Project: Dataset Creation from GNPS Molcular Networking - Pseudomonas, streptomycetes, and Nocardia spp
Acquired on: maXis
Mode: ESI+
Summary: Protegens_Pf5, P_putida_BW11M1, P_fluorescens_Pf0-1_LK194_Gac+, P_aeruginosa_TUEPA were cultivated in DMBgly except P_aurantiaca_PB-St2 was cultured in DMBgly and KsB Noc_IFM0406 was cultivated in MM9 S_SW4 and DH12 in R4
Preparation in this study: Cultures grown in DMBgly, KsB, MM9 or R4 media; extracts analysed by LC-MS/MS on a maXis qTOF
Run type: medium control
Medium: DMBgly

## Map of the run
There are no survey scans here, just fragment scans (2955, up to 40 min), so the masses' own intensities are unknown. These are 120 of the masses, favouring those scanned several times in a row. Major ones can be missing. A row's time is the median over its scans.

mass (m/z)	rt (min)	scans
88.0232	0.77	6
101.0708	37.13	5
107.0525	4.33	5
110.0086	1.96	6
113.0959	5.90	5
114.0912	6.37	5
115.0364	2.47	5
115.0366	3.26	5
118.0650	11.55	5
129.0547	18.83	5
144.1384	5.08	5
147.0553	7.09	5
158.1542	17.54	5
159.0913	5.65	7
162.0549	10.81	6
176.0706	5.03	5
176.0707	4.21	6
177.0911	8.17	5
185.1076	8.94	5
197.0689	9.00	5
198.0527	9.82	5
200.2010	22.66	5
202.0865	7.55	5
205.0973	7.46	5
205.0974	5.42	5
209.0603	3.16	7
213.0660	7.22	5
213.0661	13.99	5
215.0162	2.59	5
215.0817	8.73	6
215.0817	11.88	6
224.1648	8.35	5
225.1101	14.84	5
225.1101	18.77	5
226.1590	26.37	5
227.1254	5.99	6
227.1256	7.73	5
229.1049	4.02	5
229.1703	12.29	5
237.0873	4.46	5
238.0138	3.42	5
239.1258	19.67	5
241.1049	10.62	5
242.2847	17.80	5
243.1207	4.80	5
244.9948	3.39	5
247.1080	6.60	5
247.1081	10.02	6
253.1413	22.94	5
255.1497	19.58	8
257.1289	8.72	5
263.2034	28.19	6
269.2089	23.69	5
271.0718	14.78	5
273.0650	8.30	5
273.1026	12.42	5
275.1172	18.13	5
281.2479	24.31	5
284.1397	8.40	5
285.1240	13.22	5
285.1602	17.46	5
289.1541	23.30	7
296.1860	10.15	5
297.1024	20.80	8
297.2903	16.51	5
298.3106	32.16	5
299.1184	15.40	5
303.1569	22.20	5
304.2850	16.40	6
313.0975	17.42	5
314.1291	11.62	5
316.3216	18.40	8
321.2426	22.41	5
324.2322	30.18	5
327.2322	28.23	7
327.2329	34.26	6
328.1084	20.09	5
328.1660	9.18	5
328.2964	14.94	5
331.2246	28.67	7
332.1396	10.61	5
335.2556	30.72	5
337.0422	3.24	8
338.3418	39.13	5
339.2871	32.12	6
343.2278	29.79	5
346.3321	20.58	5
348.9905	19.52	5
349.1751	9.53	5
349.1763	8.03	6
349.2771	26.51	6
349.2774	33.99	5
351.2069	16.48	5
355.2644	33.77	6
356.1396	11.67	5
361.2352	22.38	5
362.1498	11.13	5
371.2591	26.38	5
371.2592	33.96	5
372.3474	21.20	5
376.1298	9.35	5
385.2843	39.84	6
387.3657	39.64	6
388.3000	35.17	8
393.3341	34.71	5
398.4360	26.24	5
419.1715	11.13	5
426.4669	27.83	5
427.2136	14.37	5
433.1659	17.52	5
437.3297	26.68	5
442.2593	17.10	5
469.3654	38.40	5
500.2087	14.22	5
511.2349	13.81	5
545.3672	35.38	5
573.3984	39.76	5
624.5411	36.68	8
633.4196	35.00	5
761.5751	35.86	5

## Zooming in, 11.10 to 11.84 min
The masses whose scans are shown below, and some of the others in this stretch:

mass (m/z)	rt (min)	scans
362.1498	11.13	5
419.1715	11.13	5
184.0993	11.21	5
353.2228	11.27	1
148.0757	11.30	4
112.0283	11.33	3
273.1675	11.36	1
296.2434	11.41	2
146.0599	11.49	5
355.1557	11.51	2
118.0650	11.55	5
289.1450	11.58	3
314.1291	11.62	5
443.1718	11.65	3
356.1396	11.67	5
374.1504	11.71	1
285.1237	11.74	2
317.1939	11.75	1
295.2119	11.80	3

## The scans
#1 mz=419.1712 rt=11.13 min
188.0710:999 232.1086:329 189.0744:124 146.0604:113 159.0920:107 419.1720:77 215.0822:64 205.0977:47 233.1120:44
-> Ion C23H23N4O4+, likely [M+H]+ of C23H22N4O4; structure open.
Peak assignments:
146.0604 = C9H8NO+
159.0920 = C10H11N2+
188.0710 = C11H10NO2+
205.0977 = C11H13N2O2+
215.0822 = C12H11N2O2+
232.1086 = C12H14N3O2+ loss of C11H9NO2
419.1720 = precursor

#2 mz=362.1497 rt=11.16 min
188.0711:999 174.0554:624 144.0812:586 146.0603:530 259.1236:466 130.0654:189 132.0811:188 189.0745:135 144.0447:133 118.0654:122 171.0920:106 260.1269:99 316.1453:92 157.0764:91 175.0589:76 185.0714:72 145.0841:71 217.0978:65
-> Ion C21H20N3O3+, likely [M+H]+ of C21H19N3O3; structure open.
Possible structures for C21H19N3O3 [M+H]+ (probability):
Indole-3-acetyl-L-tryptophan, O=C(Cc1c[nH]c2ccccc12)NC(Cc1c[nH]c2ccccc12)C(=O)O: 17%
O=C(CNC(Cc1c[nH]c2ccccc12)C(=O)O)c1c[nH]c2ccccc12 (in silico): 6%
something else: 77%
Peak assignments:
118.0654 = C8H8N+
130.0654 = C9H8N+
132.0811 = C9H10N+
144.0447 = C9H6NO+
144.0812 = C10H10N+
146.0603 = C9H8NO+
157.0764 = C10H9N2+
171.0920 = C11H11N2+ loss of C10H9NO3
174.0554 = C10H8NO2+ loss of C11H12N2O
185.0714 = C11H9N2O+ loss of C10H11NO2
188.0711 = C11H10NO2+ loss of C10H10N2O
217.0978 = C12H13N2O2+ loss of C9H7NO
259.1236 = C18H15N2+ loss of C3H5NO3
316.1453 = C20H18N3O+ loss of CH2O2

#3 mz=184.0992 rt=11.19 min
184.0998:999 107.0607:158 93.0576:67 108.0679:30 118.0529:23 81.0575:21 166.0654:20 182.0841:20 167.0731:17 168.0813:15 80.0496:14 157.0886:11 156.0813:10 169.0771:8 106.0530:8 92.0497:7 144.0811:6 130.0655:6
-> Losses from the precursor: NH3 to 167.0731. By mass alone: 169.0771 C11H9N2+, 156.0813 C11H10N+, 107.0607 C6H7N2+.

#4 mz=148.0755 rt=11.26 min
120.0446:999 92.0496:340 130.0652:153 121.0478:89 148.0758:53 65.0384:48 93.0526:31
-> Composition C9H10NO+; not identified further.
Peak assignments:
65.0384 = C5H5+ loss of C4H5NO
92.0496 = C6H6N+ loss of C3H4O
120.0446 = C7H6NO+ loss of C2H4
130.0652 = C9H8N+ loss of H2O
148.0758 = precursor

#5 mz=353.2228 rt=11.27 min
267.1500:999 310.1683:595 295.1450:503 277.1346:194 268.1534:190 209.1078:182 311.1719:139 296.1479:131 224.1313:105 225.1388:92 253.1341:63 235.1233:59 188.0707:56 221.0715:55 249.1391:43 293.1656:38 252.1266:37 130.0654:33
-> Composition C22H29N2O2+; not identified further.
Peak assignments:
188.0707 = C11H10NO2+ loss of C11H19N
209.1078 = C14H13N2+ loss of C8H16O2
224.1313 = C15H16N2+•
225.1388 = C15H17N2+ loss of C7H12O2
235.1233 = C16H15N2+ loss of C6H14O2
249.1391 = C17H17N2+ loss of C5H12O2
253.1341 = C16H17N2O+ loss of C6H12O
267.1500 = C17H19N2O+ loss of C5H10O
295.1450 = C18H19N2O2+ loss of C4H10
310.1683 = C19H22N2O2+•

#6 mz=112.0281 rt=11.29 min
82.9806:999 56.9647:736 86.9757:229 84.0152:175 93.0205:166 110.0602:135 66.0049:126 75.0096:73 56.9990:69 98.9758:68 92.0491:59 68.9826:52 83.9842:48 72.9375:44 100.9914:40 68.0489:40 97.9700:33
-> No annotation.

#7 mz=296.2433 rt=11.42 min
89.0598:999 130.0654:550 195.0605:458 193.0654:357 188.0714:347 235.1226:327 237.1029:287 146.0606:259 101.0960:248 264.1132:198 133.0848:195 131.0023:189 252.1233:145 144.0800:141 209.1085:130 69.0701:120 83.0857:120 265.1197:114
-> By mass alone: 89.0598 C4H9O2+, 83.0857 C6H11+, 69.0701 C5H9+. Commonly read as 89.0598 (polyethylene glycol unit), though other structures fit.

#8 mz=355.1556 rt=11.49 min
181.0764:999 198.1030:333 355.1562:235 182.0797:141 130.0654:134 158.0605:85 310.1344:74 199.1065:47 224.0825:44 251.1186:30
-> Ion formula probably C22H19N4O+.
Peak assignments:
130.0654 = C9H8N+
158.0605 = C10H8NO+ loss of C12H11N3
181.0764 = C12H9N2+ loss of C10H10N2O
198.1030 = C12H12N3+ loss of C10H7NO
224.0825 = C13H10N3O+ loss of C9H9N
310.1344 = C21H16N3+ loss of CH3NO
355.1562 = precursor

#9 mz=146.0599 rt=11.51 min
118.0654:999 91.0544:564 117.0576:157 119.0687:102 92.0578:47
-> Composition C9H8NO+; not identified further.
Peak assignments:
91.0544 = C7H7+ loss of C2HNO
117.0576 = C8H7N+•
118.0654 = C8H8N+ loss of CO

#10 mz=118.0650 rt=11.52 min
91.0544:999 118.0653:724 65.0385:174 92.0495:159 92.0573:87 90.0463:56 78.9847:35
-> Composition C8H8N+; not identified further.
Peak assignments:
65.0385 = C5H5+ loss of C3H3N
91.0544 = C7H7+ loss of HCN
92.0495 = C6H6N+ loss of C2H2
118.0653 = precursor

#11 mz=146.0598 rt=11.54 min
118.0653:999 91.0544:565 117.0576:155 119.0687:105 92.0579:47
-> Composition C9H8NO+; not identified further.
Peak assignments:
91.0544 = C7H7+ loss of C2HNO
117.0576 = C8H7N+•
118.0653 = C8H8N+ loss of CO

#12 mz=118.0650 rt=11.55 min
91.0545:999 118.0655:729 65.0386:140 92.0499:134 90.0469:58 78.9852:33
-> Composition C8H8N+; not identified further.
Peak assignments:
65.0386 = C5H5+ loss of C3H3N
91.0545 = C7H7+ loss of HCN
92.0499 = C6H6N+ loss of C2H2
118.0655 = precursor

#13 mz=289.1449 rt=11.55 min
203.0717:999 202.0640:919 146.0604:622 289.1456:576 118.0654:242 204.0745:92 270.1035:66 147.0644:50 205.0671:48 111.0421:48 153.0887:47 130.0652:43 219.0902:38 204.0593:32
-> Ion C12H26NaO4S+, likely [M+Na]+ of C12H26O4S; structure open. This ion alone may not settle the call.
Peak assignments:
111.0421 = C4H8NaO2+ loss of C8H18O2S
153.0887 = C7H14NaO2+ loss of C5H12O2S
203.0717 = C7H16NaO3S+ loss of C5H10O
289.1456 = precursor

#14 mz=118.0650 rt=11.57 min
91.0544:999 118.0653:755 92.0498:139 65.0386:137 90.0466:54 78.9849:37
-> Composition C8H8N+; not identified further.
Peak assignments:
65.0386 = C5H5+ loss of C3H3N
91.0544 = C7H7+ loss of HCN
92.0498 = C6H6N+ loss of C2H2
118.0653 = precursor

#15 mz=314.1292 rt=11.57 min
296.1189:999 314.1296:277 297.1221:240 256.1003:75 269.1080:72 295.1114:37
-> Ion C20H16N3O+, likely [M+H]+ of C20H15N3O; structure open.
Possible structures for C20H15N3O [M+H]+ (probability):
OC1CNc2c1c1c3ccccc3[nH]c1c1[nH]c3ccccc3c21 (in silico): 14%
something else: 86%
Peak assignments:
269.1080 = C19H13N2+ loss of CH3NO
296.1189 = C20H14N3+ loss of H2O
314.1296 = precursor

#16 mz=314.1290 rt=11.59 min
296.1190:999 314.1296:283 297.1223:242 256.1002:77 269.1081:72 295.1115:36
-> Ion C20H16N3O+, likely [M+H]+ of C20H15N3O; structure open.
Possible structures for C20H15N3O [M+H]+ (probability):
OC1CNc2c1c1c3ccccc3[nH]c1c1[nH]c3ccccc3c21 (in silico): 14%
something else: 86%
Peak assignments:
269.1081 = C19H13N2+ loss of CH3NO
296.1190 = C20H14N3+ loss of H2O
314.1296 = precursor

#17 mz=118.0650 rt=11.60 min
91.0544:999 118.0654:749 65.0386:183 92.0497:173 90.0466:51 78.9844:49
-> Composition C8H8N+; not identified further.
Peak assignments:
65.0386 = C5H5+ loss of C3H3N
91.0544 = C7H7+ loss of HCN
92.0497 = C6H6N+ loss of C2H2
118.0654 = precursor

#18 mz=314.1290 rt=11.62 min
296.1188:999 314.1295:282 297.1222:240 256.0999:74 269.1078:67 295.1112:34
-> Ion C20H16N3O+, likely [M+H]+ of C20H15N3O; structure open.
Possible structures for C20H15N3O [M+H]+ (probability):
OC1CNc2c1c1c3ccccc3[nH]c1c1[nH]c3ccccc3c21 (in silico): 14%
something else: 86%
Peak assignments:
269.1078 = C19H13N2+ loss of CH3NO
296.1188 = C20H14N3+ loss of H2O
314.1295 = precursor

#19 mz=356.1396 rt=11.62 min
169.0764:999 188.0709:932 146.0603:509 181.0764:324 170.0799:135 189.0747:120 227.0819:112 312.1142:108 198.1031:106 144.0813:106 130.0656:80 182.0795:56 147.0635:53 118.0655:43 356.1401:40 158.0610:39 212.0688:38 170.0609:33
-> Ion formula probably C22H18N3O2+. This ion alone may not settle the call.
Peak assignments:
118.0655 = C8H8N+
130.0656 = C9H8N+
144.0813 = C10H10N+
146.0603 = C9H8NO+
169.0764 = C11H9N2+ loss of C11H9NO2
181.0764 = C12H9N2+ loss of C10H9NO2
188.0709 = C11H10NO2+ loss of C11H8N2
198.1031 = C12H12N3+ loss of C10H6O2
227.0819 = C13H11N2O2+ loss of C9H7N
312.1142 = C20H14N3O+ loss of C2H4O
356.1401 = precursor

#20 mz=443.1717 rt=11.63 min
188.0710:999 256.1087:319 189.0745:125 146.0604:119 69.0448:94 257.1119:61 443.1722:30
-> Ion formula probably C25H23N4O4+.
Peak assignments:
69.0448 = C3H5N2+
146.0604 = C9H8NO+
188.0710 = C11H10NO2+
256.1087 = C14H14N3O2+ loss of C11H9NO2
443.1722 = precursor

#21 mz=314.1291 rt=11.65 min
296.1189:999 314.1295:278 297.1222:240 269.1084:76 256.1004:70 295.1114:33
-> Ion C20H16N3O+, likely [M+H]+ of C20H15N3O; structure open.
Possible structures for C20H15N3O [M+H]+ (probability):
OC1CNc2c1c1c3ccccc3[nH]c1c1[nH]c3ccccc3c21 (in silico): 14%
something else: 86%
Peak assignments:
269.1084 = C19H13N2+ loss of CH3NO
296.1189 = C20H14N3+ loss of H2O
314.1295 = precursor

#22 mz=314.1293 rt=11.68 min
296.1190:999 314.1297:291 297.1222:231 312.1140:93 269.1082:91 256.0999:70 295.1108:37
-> Ion C20H16N3O+, likely [M+H]+ of C20H15N3O; structure open.
Possible structures for C20H15N3O [M+H]+ (probability):
OC1CNc2c1c1c3ccccc3[nH]c1c1[nH]c3ccccc3c21 (in silico): 14%
something else: 86%
Peak assignments:
269.1082 = C19H13N2+ loss of CH3NO
296.1190 = C20H14N3+ loss of H2O
314.1297 = precursor

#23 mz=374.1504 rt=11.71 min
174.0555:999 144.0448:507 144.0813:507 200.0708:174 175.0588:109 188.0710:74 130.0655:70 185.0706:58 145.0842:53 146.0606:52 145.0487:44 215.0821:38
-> Ion C22H20N3O3+, likely [M+H]+ of C22H19N3O3; structure open.
Peak assignments:
130.0655 = C9H8N+
144.0448 = C9H6NO+
144.0813 = C10H10N+
146.0606 = C9H8NO+
174.0555 = C10H8NO2+
185.0706 = C11H9N2O+ loss of C11H11NO2
188.0710 = C11H10NO2+ loss of C11H10N2O
200.0708 = C12H10NO2+ loss of C10H10N2O

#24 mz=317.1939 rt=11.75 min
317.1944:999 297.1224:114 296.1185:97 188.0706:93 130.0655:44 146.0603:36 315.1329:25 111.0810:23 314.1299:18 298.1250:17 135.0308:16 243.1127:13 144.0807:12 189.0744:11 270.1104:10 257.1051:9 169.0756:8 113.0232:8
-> Composition C14H30NaO6+; not identified further. This ion alone may not settle the call.

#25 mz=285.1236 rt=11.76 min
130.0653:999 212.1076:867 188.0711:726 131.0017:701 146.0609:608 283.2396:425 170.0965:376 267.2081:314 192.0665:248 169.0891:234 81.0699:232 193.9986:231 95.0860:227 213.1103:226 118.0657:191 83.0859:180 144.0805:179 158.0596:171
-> Ion C16H17N2O3+, likely [M+H]+ of C16H16N2O3; structure open.
Possible structures for C16H16N2O3 [M+H]+ (probability):
O=C(O)C(Cc1c[nH]c2ccccc12)NCc1ccco1: 7%
3-(1H-indol-3-yl)-2-(pent-4-ynoylamino)propanoic acid, C#CCCC(=O)NC(Cc1c[nH]c2ccccc12)C(=O)O: 7%
something else: 86%
Peak assignments:
81.0699 = C6H9+
83.0859 = C6H11+
95.0860 = C7H11+ loss of C9H6N2O3
118.0657 = C8H8N+ loss of C8H9NO3
130.0653 = C9H8N+ loss of C7H9NO3
144.0805 = C10H10N+ loss of C6H7NO3
146.0609 = C9H8NO+ loss of C7H9NO2
158.0596 = C10H8NO+ loss of C6H9NO2
169.0891 = C12H11N+•
170.0965 = C12H12N+ loss of C4H5NO3
188.0711 = C11H10NO2+ loss of C5H7NO
192.0665 = C10H10NO3+ loss of C6H7N
212.1076 = C14H14NO+ loss of C2H3NO2

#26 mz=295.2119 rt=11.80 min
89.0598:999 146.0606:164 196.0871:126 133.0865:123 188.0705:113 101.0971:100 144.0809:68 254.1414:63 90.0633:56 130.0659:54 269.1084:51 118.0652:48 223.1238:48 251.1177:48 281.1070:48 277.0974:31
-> [M+H]+ of C14H30O6; a weak lead is 2-[2-[2-[2-(2-butoxyethoxy)ethoxy]ethoxy]ethoxy]ethanol, CCCCOCCOCCOCCOCCOCCO or something close to it.
Possible structures for C14H30O6 [M+H]+ (probability):
2-[2-[2-[2-(2-butoxyethoxy)ethoxy]ethoxy]ethoxy]ethanol, CCCCOCCOCCOCCOCCOCCO: 41%
something else: 59%
Peak assignments:
89.0598 = C4H9O2+
101.0971 = C6H13O+ loss of C8H18O5
133.0865 = C6H13O3+ loss of C8H18O3

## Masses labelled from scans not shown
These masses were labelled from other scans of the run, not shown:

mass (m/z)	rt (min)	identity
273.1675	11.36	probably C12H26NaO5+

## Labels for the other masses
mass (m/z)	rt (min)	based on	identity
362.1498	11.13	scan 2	probably C21H19N3O3 [M+H]+
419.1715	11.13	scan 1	probably C23H22N4O4 [M+H]+
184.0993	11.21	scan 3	unknown
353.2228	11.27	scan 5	C22H29N2O2+
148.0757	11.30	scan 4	C9H10NO+
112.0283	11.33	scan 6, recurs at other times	unknown (perhaps background, or a peak's tail)
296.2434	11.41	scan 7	unknown
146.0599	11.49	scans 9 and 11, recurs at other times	C9H8NO+ (perhaps background, or a peak's tail)
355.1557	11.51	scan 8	tentatively C22H19N4O+
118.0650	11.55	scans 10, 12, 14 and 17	C8H8N+
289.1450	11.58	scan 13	probably C12H26O4S [M+Na]+
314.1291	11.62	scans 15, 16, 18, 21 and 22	probably C20H15N3O [M+H]+
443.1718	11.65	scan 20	tentatively C25H23N4O4+
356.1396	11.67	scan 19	tentatively C22H18N3O2+
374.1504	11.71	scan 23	probably C22H19N3O3 [M+H]+
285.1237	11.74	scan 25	probably C16H16N2O3 [M+H]+
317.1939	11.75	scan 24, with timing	probably [M+Na]+ of the molecule that gives 295.2119 (C14H30O6), usually a lab contaminant
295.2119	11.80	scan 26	tentatively 2-[2-[2-[2-(2-butoxyethoxy)ethoxy]ethoxy]ethoxy]ethanol or an isomer, C14H30O6 [M+H]+, usually a lab contaminant

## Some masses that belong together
- At 11.80 min, 2 masses probably come from one molecule, tentatively 2-[2-[2-[2-(2-butoxyethoxy)ethoxy]ethoxy]ethoxy]ethanol or an isomer (C14H30O6), usually a lab contaminant: 295.2119 [M+H]+ and 317.1939 [M+Na]+.